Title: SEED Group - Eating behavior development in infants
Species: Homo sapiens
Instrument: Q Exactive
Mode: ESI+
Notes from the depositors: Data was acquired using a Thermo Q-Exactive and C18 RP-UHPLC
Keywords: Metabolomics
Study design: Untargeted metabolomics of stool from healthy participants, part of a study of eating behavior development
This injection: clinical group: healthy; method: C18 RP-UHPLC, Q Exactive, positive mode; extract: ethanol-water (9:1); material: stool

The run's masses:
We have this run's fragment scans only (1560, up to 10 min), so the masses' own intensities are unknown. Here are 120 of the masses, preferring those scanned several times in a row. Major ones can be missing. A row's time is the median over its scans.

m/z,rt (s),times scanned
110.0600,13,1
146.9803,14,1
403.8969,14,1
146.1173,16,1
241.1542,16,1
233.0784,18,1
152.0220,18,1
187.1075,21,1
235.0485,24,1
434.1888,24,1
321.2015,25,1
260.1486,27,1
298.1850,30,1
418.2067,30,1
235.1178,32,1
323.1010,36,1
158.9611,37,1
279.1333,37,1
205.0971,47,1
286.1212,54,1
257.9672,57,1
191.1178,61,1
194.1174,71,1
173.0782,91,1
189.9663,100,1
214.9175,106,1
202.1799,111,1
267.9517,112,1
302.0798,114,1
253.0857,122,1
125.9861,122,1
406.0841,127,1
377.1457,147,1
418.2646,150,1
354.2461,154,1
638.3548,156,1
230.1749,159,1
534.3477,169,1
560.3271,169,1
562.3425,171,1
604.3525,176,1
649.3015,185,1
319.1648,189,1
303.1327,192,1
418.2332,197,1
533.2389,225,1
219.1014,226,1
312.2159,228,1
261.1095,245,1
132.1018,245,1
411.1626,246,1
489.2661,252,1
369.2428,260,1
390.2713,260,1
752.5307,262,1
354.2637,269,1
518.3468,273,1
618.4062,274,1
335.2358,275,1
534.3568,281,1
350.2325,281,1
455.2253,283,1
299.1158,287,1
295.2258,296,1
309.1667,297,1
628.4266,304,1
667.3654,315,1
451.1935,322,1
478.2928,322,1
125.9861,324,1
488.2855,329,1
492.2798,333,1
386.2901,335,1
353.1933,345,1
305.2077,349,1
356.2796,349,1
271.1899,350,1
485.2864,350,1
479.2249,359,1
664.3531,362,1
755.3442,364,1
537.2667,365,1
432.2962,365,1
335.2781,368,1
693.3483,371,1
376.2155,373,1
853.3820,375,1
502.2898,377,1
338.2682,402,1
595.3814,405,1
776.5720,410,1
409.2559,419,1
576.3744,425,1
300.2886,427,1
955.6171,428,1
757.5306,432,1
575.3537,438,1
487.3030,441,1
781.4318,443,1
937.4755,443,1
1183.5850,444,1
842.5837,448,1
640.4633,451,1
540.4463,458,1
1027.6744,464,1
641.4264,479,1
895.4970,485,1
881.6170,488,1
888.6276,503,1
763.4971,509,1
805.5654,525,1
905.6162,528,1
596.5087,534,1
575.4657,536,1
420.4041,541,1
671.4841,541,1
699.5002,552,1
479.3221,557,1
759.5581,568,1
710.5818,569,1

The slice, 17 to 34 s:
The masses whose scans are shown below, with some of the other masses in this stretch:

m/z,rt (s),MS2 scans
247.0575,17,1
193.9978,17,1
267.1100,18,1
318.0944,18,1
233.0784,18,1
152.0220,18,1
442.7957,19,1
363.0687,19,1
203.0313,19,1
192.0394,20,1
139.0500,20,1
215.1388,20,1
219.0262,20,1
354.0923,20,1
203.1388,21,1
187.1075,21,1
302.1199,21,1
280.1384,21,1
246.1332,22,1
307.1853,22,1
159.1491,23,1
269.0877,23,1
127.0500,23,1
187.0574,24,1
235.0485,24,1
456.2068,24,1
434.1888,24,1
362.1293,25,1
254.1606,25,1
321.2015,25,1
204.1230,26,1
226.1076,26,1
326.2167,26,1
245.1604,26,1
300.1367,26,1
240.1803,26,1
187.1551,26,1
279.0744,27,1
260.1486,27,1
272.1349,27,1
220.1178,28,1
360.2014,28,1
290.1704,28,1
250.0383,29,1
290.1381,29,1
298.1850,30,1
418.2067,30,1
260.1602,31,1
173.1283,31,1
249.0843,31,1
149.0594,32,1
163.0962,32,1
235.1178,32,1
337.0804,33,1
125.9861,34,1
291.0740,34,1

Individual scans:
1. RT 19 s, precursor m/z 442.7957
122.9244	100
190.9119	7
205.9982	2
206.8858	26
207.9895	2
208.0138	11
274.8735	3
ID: Likely inorganic or metal-containing ion. Confidence 0.80.

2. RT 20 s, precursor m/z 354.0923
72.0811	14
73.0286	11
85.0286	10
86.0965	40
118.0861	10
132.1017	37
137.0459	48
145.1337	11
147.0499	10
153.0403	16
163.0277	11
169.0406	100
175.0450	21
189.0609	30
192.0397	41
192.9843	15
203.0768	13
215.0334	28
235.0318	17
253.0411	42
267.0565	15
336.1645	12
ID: Best ion formula, uncertain: C12H22KNNaO7+. This ion alone may not settle the call. Confidence 0.84.
Assigned peaks: 72.0811 = C4H10N+ | 73.0286 = C3H5O2+ | 85.0286 = C4H5O2+ | 86.0965 = C5H12N+ | 118.0861 = C5H12NO2+ | 132.1017 = C6H14NO2+ | 169.0406 = C10H10K+ | 215.0334 = C10H10KNO2+•

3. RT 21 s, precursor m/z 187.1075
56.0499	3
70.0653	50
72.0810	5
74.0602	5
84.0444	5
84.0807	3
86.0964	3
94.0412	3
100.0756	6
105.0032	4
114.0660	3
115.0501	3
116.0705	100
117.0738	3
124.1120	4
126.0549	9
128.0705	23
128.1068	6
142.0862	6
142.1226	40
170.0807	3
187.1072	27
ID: C8H15N2O3+; most likely C8H14N2O3 as [M+H]+. No structure assigned. Confidence 0.94.
Assigned peaks: 70.0653 = C4H8N+ | 72.0810 = C4H10N+ | 74.0602 = C3H8NO+ | 84.0444 = C4H6NO+ | 100.0756 = C5H10NO+ (C3H5NO2 lost) | 116.0705 = C5H10NO2+ (C3H5NO lost) | 126.0549 = C6H8NO2+ (C2H7NO lost) | 128.0705 = C6H10NO2+ (C2H5NO lost) | 128.1068 = C7H14NO+ (CHNO2 lost) | 142.0862 = C7H12NO2+ (CH3NO lost) | 187.1072 = precursor
Possible structures for C8H14N2O3 [M+H]+ (probability): Alanyl-proline, CC(N)C(=O)N1CCCC1C(=O)O (0.47) | 1-[2-(methylamino)acetyl]pyrrolidine-2-carboxylic acid, CNCC(=O)N1CCCC1C(=O)O (0.04) | none of these (0.49)

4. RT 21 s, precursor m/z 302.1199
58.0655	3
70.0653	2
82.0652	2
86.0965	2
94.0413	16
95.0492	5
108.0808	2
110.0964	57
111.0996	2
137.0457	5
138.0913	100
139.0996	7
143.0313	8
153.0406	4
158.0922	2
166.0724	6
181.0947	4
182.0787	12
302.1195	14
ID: C11H21NNaO7+; most likely C11H21NO7 as [M+Na]+. No structure assigned. This ion alone may not settle the call. Confidence 0.92.
Assigned peaks: 94.0413 = C6H6O+• | 95.0492 = C6H7O+ | 110.0964 = C7H12N+ | 138.0913 = C8H12NO+ | 143.0313 = C4H8NaO4+ | 182.0787 = C7H13NNaO3+ | 302.1195 = precursor

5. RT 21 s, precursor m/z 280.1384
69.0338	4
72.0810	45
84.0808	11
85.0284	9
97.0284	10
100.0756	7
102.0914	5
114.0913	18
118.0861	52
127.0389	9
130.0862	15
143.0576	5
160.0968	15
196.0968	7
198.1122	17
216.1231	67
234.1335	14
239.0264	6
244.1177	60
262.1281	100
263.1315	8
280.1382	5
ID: Appears at about the same time as scan 4, and together they fit one molecule, C11H21NO7, as [M+Na]+ there and [M+H]+ here. The ion is then C11H22NO7+.
Assigned peaks: 72.0810 = C4H10N+ | 84.0808 = C5H10N+ | 85.0284 = C4H5O2+ | 97.0284 = C5H5O2+ | 102.0914 = C5H12NO+ | 114.0913 = C6H12NO+ | 118.0861 = C5H12NO2+ | 130.0862 = C6H12NO2+ | 196.0968 = C10H14NO3+ | 198.1122 = C10H16NO3+ | 216.1231 = C10H18NO4+ (CH2O2 + H2O lost) | 234.1335 = C10H20NO5+ (CH2O2 lost) | 244.1177 = C11H18NO5+ (2 H2O lost) | 262.1281 = C11H20NO6+ (H2O lost) | 280.1382 = precursor

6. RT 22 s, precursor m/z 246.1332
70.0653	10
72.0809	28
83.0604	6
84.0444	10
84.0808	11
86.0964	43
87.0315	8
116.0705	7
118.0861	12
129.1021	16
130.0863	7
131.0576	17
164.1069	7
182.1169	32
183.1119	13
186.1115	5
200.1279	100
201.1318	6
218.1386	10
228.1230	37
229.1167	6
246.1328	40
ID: Ion formula C11H20NO5+; adduct and structure open. Confidence 0.95.
Assigned peaks: 70.0653 = C4H8N+ | 72.0809 = C4H10N+ | 84.0444 = C4H6NO+ | 84.0808 = C5H10N+ | 86.0964 = C5H12N+ | 116.0705 = C5H10NO2+ | 118.0861 = C5H12NO2+ | 130.0863 = C6H12NO2+ | 164.1069 = C10H14NO+ | 182.1169 = C10H16NO2+ (CH2O2 + H2O lost) | 186.1115 = C9H16NO3+ (C2H4O2 lost) | 200.1279 = C10H18NO3+ (CH2O2 lost) | 218.1386 = C10H20NO4+ (CO lost) | 228.1230 = C11H18NO4+ (H2O lost) | 246.1328 = precursor

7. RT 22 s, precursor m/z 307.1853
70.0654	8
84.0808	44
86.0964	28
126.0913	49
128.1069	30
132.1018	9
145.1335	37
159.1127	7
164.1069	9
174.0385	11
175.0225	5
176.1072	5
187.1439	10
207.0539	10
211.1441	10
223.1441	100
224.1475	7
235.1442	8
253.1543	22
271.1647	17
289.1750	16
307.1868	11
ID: C13H27N2O6+; most likely C13H26N2O6 as [M+H]+. No structure assigned. Confidence 0.81.
Assigned peaks: 70.0654 = C4H8N+ | 84.0808 = C5H10N+ | 86.0964 = C5H12N+ | 126.0913 = C7H12NO+ | 128.1069 = C7H14NO+ | 132.1018 = C6H14NO2+ | 145.1335 = C7H17N2O+ | 159.1127 = C7H15N2O2+ | 164.1069 = C10H14NO+ | 176.1072 = C11H14NO+ | 187.1439 = C9H19N2O2+ | 211.1441 = C11H19N2O2+ | 223.1441 = C12H19N2O2+ | 235.1442 = C13H19N2O2+ | 253.1543 = C13H21N2O3+ (3 H2O lost) | 271.1647 = C13H23N2O4+ (2 H2O lost) | 289.1750 = C13H25N2O5+ (H2O lost) | 307.1868 = precursor
Possible structures for C13H26N2O6 [M+H]+ (probability): CC(=O)NCCCCCNCC(=O)C(O)C(O)C(O)CO (in silico) (0.18) | CC(=O)NCCCCCNC(C=O)C(O)C(O)C(O)CO (in silico) (0.03) | none of these (0.79)

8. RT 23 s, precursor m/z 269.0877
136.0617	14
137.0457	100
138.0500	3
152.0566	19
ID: [M+H]+ of C10H12N4O5, probably Inosine, O=c1nc[nH]c2c1ncn2C1OC(CO)C(O)C1O. Confidence 0.89.
Assigned peaks: 137.0457 = C5H5N4O+ from *n1cnc2c(=O)nc[nH]c21
Possible structures for C10H12N4O5 [M+H]+ (probability): Inosine, O=c1nc[nH]c2c1ncn2C1OC(CO)C(O)C1O (0.89) | none of these (0.11)

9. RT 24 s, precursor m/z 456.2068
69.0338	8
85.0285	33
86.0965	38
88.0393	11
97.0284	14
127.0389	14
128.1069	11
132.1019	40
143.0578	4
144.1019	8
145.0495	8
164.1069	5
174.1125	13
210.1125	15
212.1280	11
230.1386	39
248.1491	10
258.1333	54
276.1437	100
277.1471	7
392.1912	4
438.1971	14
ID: Ion formula C18H34NO12+; adduct and structure open. Confidence 1.00.
Assigned peaks: 69.0338 = C4H5O+ | 85.0285 = C4H5O2+ | 86.0965 = C5H12N+ | 88.0393 = C3H6NO2+ | 97.0284 = C5H5O2+ | 127.0389 = C6H7O3+ | 128.1069 = C7H14NO+ | 132.1019 = C6H14NO2+ | 144.1019 = C7H14NO2+ | 145.0495 = C6H9O4+ | 164.1069 = C10H14NO+ | 174.1125 = C8H16NO3+ | 210.1125 = C11H16NO3+ | 212.1280 = C11H18NO3+ | 230.1386 = C11H20NO4+ | 248.1491 = C11H22NO5+ | 258.1333 = C12H20NO5+ | 276.1437 = C12H22NO6+ | 392.1912 = C17H30NO9+ (CH2O2 + H2O lost) | 438.1971 = C18H32NO11+ (H2O lost)

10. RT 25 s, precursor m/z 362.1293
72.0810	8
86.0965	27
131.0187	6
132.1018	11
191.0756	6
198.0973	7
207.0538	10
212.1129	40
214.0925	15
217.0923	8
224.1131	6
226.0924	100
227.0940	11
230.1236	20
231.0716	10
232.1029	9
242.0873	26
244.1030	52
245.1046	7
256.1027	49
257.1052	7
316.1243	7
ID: By mass alone: 132.1018 C6H14NO2+, 86.0965 C5H12N+, 72.0810 C4H10N+.

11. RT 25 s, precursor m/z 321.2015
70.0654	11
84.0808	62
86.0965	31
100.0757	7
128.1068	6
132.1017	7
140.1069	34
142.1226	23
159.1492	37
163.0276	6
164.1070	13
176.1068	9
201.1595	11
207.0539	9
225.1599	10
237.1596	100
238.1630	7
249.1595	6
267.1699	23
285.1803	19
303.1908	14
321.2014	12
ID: C14H29N2O6+; most likely C14H28N2O6 as [M+H]+. No structure assigned. Confidence 0.94.
Assigned peaks: 70.0654 = C4H8N+ | 84.0808 = C5H10N+ | 86.0965 = C5H12N+ | 100.0757 = C5H10NO+ | 128.1068 = C7H14NO+ | 132.1017 = C6H14NO2+ | 140.1069 = C8H14NO+ | 142.1226 = C8H16NO+ | 159.1492 = C8H19N2O+ | 164.1070 = C10H14NO+ | 176.1068 = C11H14NO+ | 201.1595 = C10H21N2O2+ | 225.1599 = C12H21N2O2+ | 237.1596 = C13H21N2O2+ | 249.1595 = C14H21N2O2+ | 267.1699 = C14H23N2O3+ (3 H2O lost) | 285.1803 = C14H25N2O4+ (2 H2O lost) | 303.1908 = C14H27N2O5+ (H2O lost) | 321.2014 = precursor
Possible structures for C14H28N2O6 [M+H]+ (probability): CCC(=O)NCCCCCNCC(=O)C(O)C(O)C(O)CO (in silico) (0.20) | none of these (0.80)

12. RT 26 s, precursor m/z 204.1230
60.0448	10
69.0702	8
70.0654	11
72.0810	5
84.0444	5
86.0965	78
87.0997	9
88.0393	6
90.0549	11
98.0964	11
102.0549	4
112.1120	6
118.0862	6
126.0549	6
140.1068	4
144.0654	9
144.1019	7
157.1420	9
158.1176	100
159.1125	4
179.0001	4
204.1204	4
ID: Ion formula C9H18NO4+; adduct and structure open. Confidence 1.00.
Assigned peaks: 60.0448 = C2H6NO+ | 69.0702 = C5H9+ | 70.0654 = C4H8N+ | 72.0810 = C4H10N+ | 84.0444 = C4H6NO+ | 86.0965 = C5H12N+ | 88.0393 = C3H6NO2+ | 90.0549 = C3H8NO2+ | 98.0964 = C6H12N+ | 112.1120 = C7H14N+ (C2H4O4 lost) | 118.0862 = C5H12NO2+ (C4H6O2 lost) | 126.0549 = C6H8NO2+ | 144.0654 = C6H10NO3+ (C3H8O lost) | 144.1019 = C7H14NO2+ (C2H4O2 lost) | 158.1176 = C8H16NO2+ (CH2O2 lost)

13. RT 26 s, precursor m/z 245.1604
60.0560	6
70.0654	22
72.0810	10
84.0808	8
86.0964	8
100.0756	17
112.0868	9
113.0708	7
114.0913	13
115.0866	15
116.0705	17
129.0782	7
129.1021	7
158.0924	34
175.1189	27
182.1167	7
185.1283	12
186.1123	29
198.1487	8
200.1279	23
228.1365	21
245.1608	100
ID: C10H20N4O3, [M+H]+: C4:0 N-Acyl Arginine or an isomer (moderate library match). CCCC(=O)NC(CCCN=C(N)N)C(=O)O.
Assigned peaks: 70.0654 = C4H8N+ | 72.0810 = C4H10N+ | 100.0756 = C5H10NO+ | 112.0868 = C5H10N3+ | 113.0708 = C5H9N2O+ | 115.0866 = C5H11N2O+ | 116.0705 = C5H10NO2+ | 158.0924 = C6H12N3O2+ (C4H9NO lost) | 175.1189 = C6H15N4O2+ (C4H6O lost) | 185.1283 = C9H17N2O2+ (CH4N2O lost) | 186.1123 = C9H16NO3+ (CH5N3 lost) | 245.1608 = precursor

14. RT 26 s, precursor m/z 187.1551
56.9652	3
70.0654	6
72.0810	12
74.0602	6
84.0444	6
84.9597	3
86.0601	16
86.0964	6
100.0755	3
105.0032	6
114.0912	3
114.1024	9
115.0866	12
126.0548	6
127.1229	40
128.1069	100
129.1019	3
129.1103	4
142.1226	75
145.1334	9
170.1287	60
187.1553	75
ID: C8H19N4O+; most likely C8H18N4O as [M+H]+. No structure assigned. Confidence 0.95.
Assigned peaks: 70.0654 = C4H8N+ | 72.0810 = C4H10N+ | 74.0602 = C3H8NO+ | 84.0444 = C4H6NO+ | 86.0601 = C4H8NO+ | 86.0964 = C5H12N+ | 114.1024 = C5H12N3+ (C3H7NO lost) | 115.0866 = C5H11N2O+ (C3H8N2 lost) | 127.1229 = C7H15N2+ (CH4N2O lost) | 128.1069 = C7H14NO+ (CH5N3 lost) | 145.1334 = C7H17N2O+ (CH2N2 lost) | 170.1287 = C8H16N3O+ (NH3 lost) | 187.1553 = precursor
Possible structures for C8H18N4O [M+H]+ (probability): C3:0 Agmatine, CCC(=O)NCCCCNC(=N)N (0.36) | CC(=O)CNCCCCNC(=N)N (0.12) | CCC(=O)NC(=N)NCCCCN (in silico) (0.04) | none of these (0.48)

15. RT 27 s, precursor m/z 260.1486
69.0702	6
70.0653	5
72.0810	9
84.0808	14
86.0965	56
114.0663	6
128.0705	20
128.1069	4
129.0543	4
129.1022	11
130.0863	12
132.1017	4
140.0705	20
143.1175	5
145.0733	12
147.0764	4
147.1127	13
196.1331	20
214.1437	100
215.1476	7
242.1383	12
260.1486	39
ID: Ion formula C12H22NO5+; adduct and structure open. Confidence 0.98.
Assigned peaks: 69.0702 = C5H9+ | 70.0653 = C4H8N+ | 72.0810 = C4H10N+ | 84.0808 = C5H10N+ | 86.0965 = C5H12N+ | 128.0705 = C6H10NO2+ | 128.1069 = C7H14NO+ | 129.0543 = C6H9O3+ | 130.0863 = C6H12NO2+ | 132.1017 = C6H14NO2+ | 140.0705 = C7H10NO2+ | 196.1331 = C11H18NO2+ (CH2O2 + H2O lost) | 214.1437 = C11H20NO3+ (CH2O2 lost) | 242.1383 = C12H20NO4+ (H2O lost) | 260.1486 = precursor

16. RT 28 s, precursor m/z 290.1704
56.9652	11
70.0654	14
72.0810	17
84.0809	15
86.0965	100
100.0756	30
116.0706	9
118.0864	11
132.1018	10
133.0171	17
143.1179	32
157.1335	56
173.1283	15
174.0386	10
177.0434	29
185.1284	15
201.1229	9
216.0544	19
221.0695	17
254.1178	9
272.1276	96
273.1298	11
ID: C12H24N3O5+; most likely C12H23N3O5 as [M+H]+. No structure assigned. Confidence 0.77.
Assigned peaks: 70.0654 = C4H8N+ | 72.0810 = C4H10N+ | 84.0809 = C5H10N+ | 86.0965 = C5H12N+ | 100.0756 = C5H10NO+ | 116.0706 = C5H10NO2+ | 118.0864 = C5H12NO2+ | 132.1018 = C6H14NO2+ | 143.1179 = C7H15N2O+ | 157.1335 = C8H17N2O+ | 173.1283 = C8H17N2O2+ | 174.0386 = C6H8NO5+ | 185.1284 = C9H17N2O2+ | 201.1229 = C9H17N2O3+ (C3H7NO2 lost)

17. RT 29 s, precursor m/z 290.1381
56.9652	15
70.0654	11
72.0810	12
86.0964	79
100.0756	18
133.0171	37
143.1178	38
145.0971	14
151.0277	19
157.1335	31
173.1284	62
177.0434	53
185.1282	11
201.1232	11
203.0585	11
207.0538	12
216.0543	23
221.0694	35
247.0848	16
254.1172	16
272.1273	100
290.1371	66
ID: Best ion formula, uncertain: C16H20NO4+.

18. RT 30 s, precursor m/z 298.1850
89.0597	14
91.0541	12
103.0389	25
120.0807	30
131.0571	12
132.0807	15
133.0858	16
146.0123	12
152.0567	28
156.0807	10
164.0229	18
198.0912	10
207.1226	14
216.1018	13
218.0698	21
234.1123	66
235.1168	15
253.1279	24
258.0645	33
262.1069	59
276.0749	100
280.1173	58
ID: Ion formula C12H28NO7+; adduct and structure open. A better scan would help confirm this. Some main peaks are unassigned, so the spectrum may be mixed.

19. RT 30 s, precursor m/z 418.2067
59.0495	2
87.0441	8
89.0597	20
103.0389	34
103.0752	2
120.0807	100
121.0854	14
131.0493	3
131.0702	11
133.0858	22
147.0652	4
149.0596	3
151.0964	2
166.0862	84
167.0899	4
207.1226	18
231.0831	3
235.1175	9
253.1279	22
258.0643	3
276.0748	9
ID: Candidate ion formulas, none certain: C19H32NO9+ 0.79. The first would be C19H28O9 as [M+NH4]+. If C19H32NO9+: fragment formulas: 253.1279 C10H21O7+, 235.1175 C10H19O6+, 207.1226 C9H19O5+, 166.0862 C9H12NO2+, 147.0652 C6H11O4+, 131.0702 C6H11O3+, 103.0389 C4H7O3+, 89.0597 C4H9O2+, 87.0441 C4H7O2+.

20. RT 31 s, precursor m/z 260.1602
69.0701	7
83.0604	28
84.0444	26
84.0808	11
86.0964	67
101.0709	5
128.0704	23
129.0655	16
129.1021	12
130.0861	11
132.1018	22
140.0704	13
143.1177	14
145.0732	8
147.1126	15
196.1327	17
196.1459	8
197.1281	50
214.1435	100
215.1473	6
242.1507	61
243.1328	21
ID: C11H22N3O4+; most likely C11H21N3O4 as [M+H]+. No structure assigned. Confidence 0.97. Class: Carboxylic acids and derivatives.
Assigned peaks: 69.0701 = C5H9+ | 83.0604 = C4H7N2+ | 84.0444 = C4H6NO+ | 84.0808 = C5H10N+ | 86.0964 = C5H12N+ | 101.0709 = C4H9N2O+ | 128.0704 = C6H10NO2+ | 129.0655 = C5H9N2O2+ | 129.1021 = C6H13N2O+ | 130.0861 = C6H12NO2+ | 132.1018 = C6H14NO2+ | 140.0704 = C7H10NO2+ | 143.1177 = C7H15N2O+ | 147.1126 = C6H15N2O2+ | 197.1281 = C10H17N2O2+ (CH5NO2 lost) | 242.1507 = C11H20N3O3+ (H2O lost) | 243.1328 = C11H19N2O4+ (NH3 lost)

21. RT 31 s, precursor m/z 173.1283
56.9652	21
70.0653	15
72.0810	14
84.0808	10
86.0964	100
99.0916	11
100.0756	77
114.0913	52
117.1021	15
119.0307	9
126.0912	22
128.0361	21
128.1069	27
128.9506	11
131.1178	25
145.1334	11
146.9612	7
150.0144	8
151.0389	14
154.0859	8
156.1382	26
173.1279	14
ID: C8H17N2O2+; most likely C8H16N2O2 as [M+H]+. No structure assigned. Confidence 0.92.
Assigned peaks: 70.0653 = C4H8N+ | 72.0810 = C4H10N+ | 84.0808 = C5H10N+ (C3H7NO2 lost) | 86.0964 = C5H12N+ (C3H5NO2 lost) | 99.0916 = C5H11N2+ (C3H6O2 lost) | 100.0756 = C5H10NO+ (C3H7NO lost) | 114.0913 = C6H12NO+ (C2H5NO lost) | 117.1021 = C5H13N2O+ (C3H4O lost) | 126.0912 = C7H12NO+ (CH5NO lost) | 128.1069 = C7H14NO+ (CH3NO lost) | 131.1178 = C6H15N2O+ (C2H2O lost) | 145.1334 = C7H17N2O+ (CO lost) | 173.1279 = precursor
Possible structures for C8H16N2O2 [M+H]+ (probability): N-(3-acetamidopropyl)propanamide, CCC(=O)NCCCNC(C)=O (0.32) | none of these (0.68)

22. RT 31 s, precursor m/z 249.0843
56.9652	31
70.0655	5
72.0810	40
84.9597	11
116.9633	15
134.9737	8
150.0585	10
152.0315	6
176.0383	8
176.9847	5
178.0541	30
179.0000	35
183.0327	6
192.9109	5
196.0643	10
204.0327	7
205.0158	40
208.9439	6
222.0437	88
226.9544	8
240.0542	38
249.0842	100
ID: Best ion formula, uncertain: C10H14N2NaO4+. This ion alone may not settle the call. Some main peaks are unassigned, so the spectrum may be mixed.

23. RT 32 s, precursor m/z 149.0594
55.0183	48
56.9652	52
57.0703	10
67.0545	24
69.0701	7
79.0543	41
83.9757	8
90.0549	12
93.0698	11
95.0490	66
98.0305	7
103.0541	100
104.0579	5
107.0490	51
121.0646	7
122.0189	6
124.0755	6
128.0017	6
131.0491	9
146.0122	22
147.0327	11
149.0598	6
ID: C9H9O2+; most likely C9H8O2 as [M+H]+. No structure assigned. Confidence 0.81.
Assigned peaks: 55.0183 = C3H3O+ (C6H6O lost) | 67.0545 = C5H7+ (C4H2O2 lost) | 79.0543 = C6H7+ (C3H2O2 lost) | 93.0698 = C7H9+ (C2O2 lost) | 95.0490 = C6H7O+ (C3H2O lost) | 103.0541 = C8H7+ (CH2O2 lost) | 107.0490 = C7H7O+ (C2H2O lost) | 121.0646 = C8H9O+ (CO lost) | 131.0491 = C9H7O+ (H2O lost) | 149.0598 = precursor

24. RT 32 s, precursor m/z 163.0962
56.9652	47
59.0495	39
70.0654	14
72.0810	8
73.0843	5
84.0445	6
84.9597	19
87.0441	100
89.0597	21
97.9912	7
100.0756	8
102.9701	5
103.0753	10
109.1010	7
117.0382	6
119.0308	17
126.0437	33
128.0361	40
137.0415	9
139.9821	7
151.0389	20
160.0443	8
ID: Losses from the precursor: C2H4O2 to 103.0753. By mass alone: 109.1010 C8H13+, 103.0753 C5H11O2+, 100.0756 C5H10NO+, 89.0597 C4H9O2+, 87.0441 C4H7O2+, 84.0445 C4H6NO+, 72.0810 C4H10N+, 70.0654 C4H8N+, 59.0495 C3H7O+.

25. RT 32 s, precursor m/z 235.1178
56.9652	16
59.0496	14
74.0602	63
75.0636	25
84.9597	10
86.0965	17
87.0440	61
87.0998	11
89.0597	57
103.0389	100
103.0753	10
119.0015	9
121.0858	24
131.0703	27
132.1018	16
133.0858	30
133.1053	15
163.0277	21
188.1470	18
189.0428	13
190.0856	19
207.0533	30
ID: Losses from the precursor: C5H8O4 to 103.0753, C6H10O4 to 89.0597. By mass alone: 132.1018 C6H14NO2+, 131.0703 C6H11O3+, 121.0858 C5H13O3+, 103.0753 C5H11O2+, 103.0389 C4H7O3+, 89.0597 C4H9O2+, 87.0440 C4H7O2+, 86.0965 C5H12N+, 74.0602 C3H8NO+, 59.0496 C3H7O+.

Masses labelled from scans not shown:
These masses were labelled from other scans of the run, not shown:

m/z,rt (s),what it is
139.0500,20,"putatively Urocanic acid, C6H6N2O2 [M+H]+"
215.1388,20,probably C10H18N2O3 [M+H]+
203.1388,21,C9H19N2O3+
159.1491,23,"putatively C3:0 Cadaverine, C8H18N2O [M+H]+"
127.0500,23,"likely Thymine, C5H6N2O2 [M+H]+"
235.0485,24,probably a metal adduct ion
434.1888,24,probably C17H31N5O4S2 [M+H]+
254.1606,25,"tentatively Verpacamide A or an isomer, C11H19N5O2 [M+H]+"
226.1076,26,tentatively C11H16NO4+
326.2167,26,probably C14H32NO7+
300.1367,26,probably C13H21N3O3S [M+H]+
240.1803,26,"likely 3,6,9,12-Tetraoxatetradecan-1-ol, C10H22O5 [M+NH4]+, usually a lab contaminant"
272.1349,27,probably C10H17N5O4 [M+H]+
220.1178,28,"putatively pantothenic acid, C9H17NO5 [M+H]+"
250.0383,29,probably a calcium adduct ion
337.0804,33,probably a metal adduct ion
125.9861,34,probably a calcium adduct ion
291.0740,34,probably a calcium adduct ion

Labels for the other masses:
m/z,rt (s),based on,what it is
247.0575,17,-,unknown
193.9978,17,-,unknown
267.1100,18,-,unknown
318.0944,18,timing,probably [M+K]+ of the molecule that gives 280.1384 (C11H21NO7)
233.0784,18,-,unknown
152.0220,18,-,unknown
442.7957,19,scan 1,probably an inorganic or metal-containing ion
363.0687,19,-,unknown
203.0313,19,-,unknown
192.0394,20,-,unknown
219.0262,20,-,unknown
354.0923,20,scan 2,tentatively C12H22KNNaO7+
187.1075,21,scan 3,probably C8H14N2O3 [M+H]+
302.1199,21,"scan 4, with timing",probably [M+Na]+ of the molecule that gives 280.1384 (C11H21NO7)
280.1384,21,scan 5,probably C11H21NO7 [M+H]+
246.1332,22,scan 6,C11H20NO5+
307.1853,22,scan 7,probably C13H26N2O6 [M+H]+
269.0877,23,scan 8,"likely Inosine, C10H12N4O5 [M+H]+"
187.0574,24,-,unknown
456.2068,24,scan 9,C18H34NO12+
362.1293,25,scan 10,unknown
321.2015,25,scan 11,probably C14H28N2O6 [M+H]+
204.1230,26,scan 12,C9H18NO4+
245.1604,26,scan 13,"tentatively C4:0 N-Acyl Arginine or an isomer, C10H20N4O3 [M+H]+"
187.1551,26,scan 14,probably C8H18N4O [M+H]+
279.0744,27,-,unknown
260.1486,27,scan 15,C12H22NO5+
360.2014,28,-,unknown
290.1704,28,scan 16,probably C12H23N3O5 [M+H]+
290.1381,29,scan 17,tentatively C16H20NO4+
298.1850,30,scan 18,probably C12H28NO7+ (the spectrum may be mixed)
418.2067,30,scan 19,unknown
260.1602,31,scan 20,probably C11H21N3O4 [M+H]+
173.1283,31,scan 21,probably C8H16N2O2 [M+H]+
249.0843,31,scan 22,tentatively C10H14N2NaO4+ (the spectrum may be mixed)
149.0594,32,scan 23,probably C9H8O2 [M+H]+
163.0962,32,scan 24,unknown
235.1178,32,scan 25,unknown

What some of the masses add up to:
- At 21 s, 3 masses probably come from one molecule, C11H21NO7: 280.1384 [M+H]+, 302.1199 [M+Na]+ and 318.0944 [M+K]+.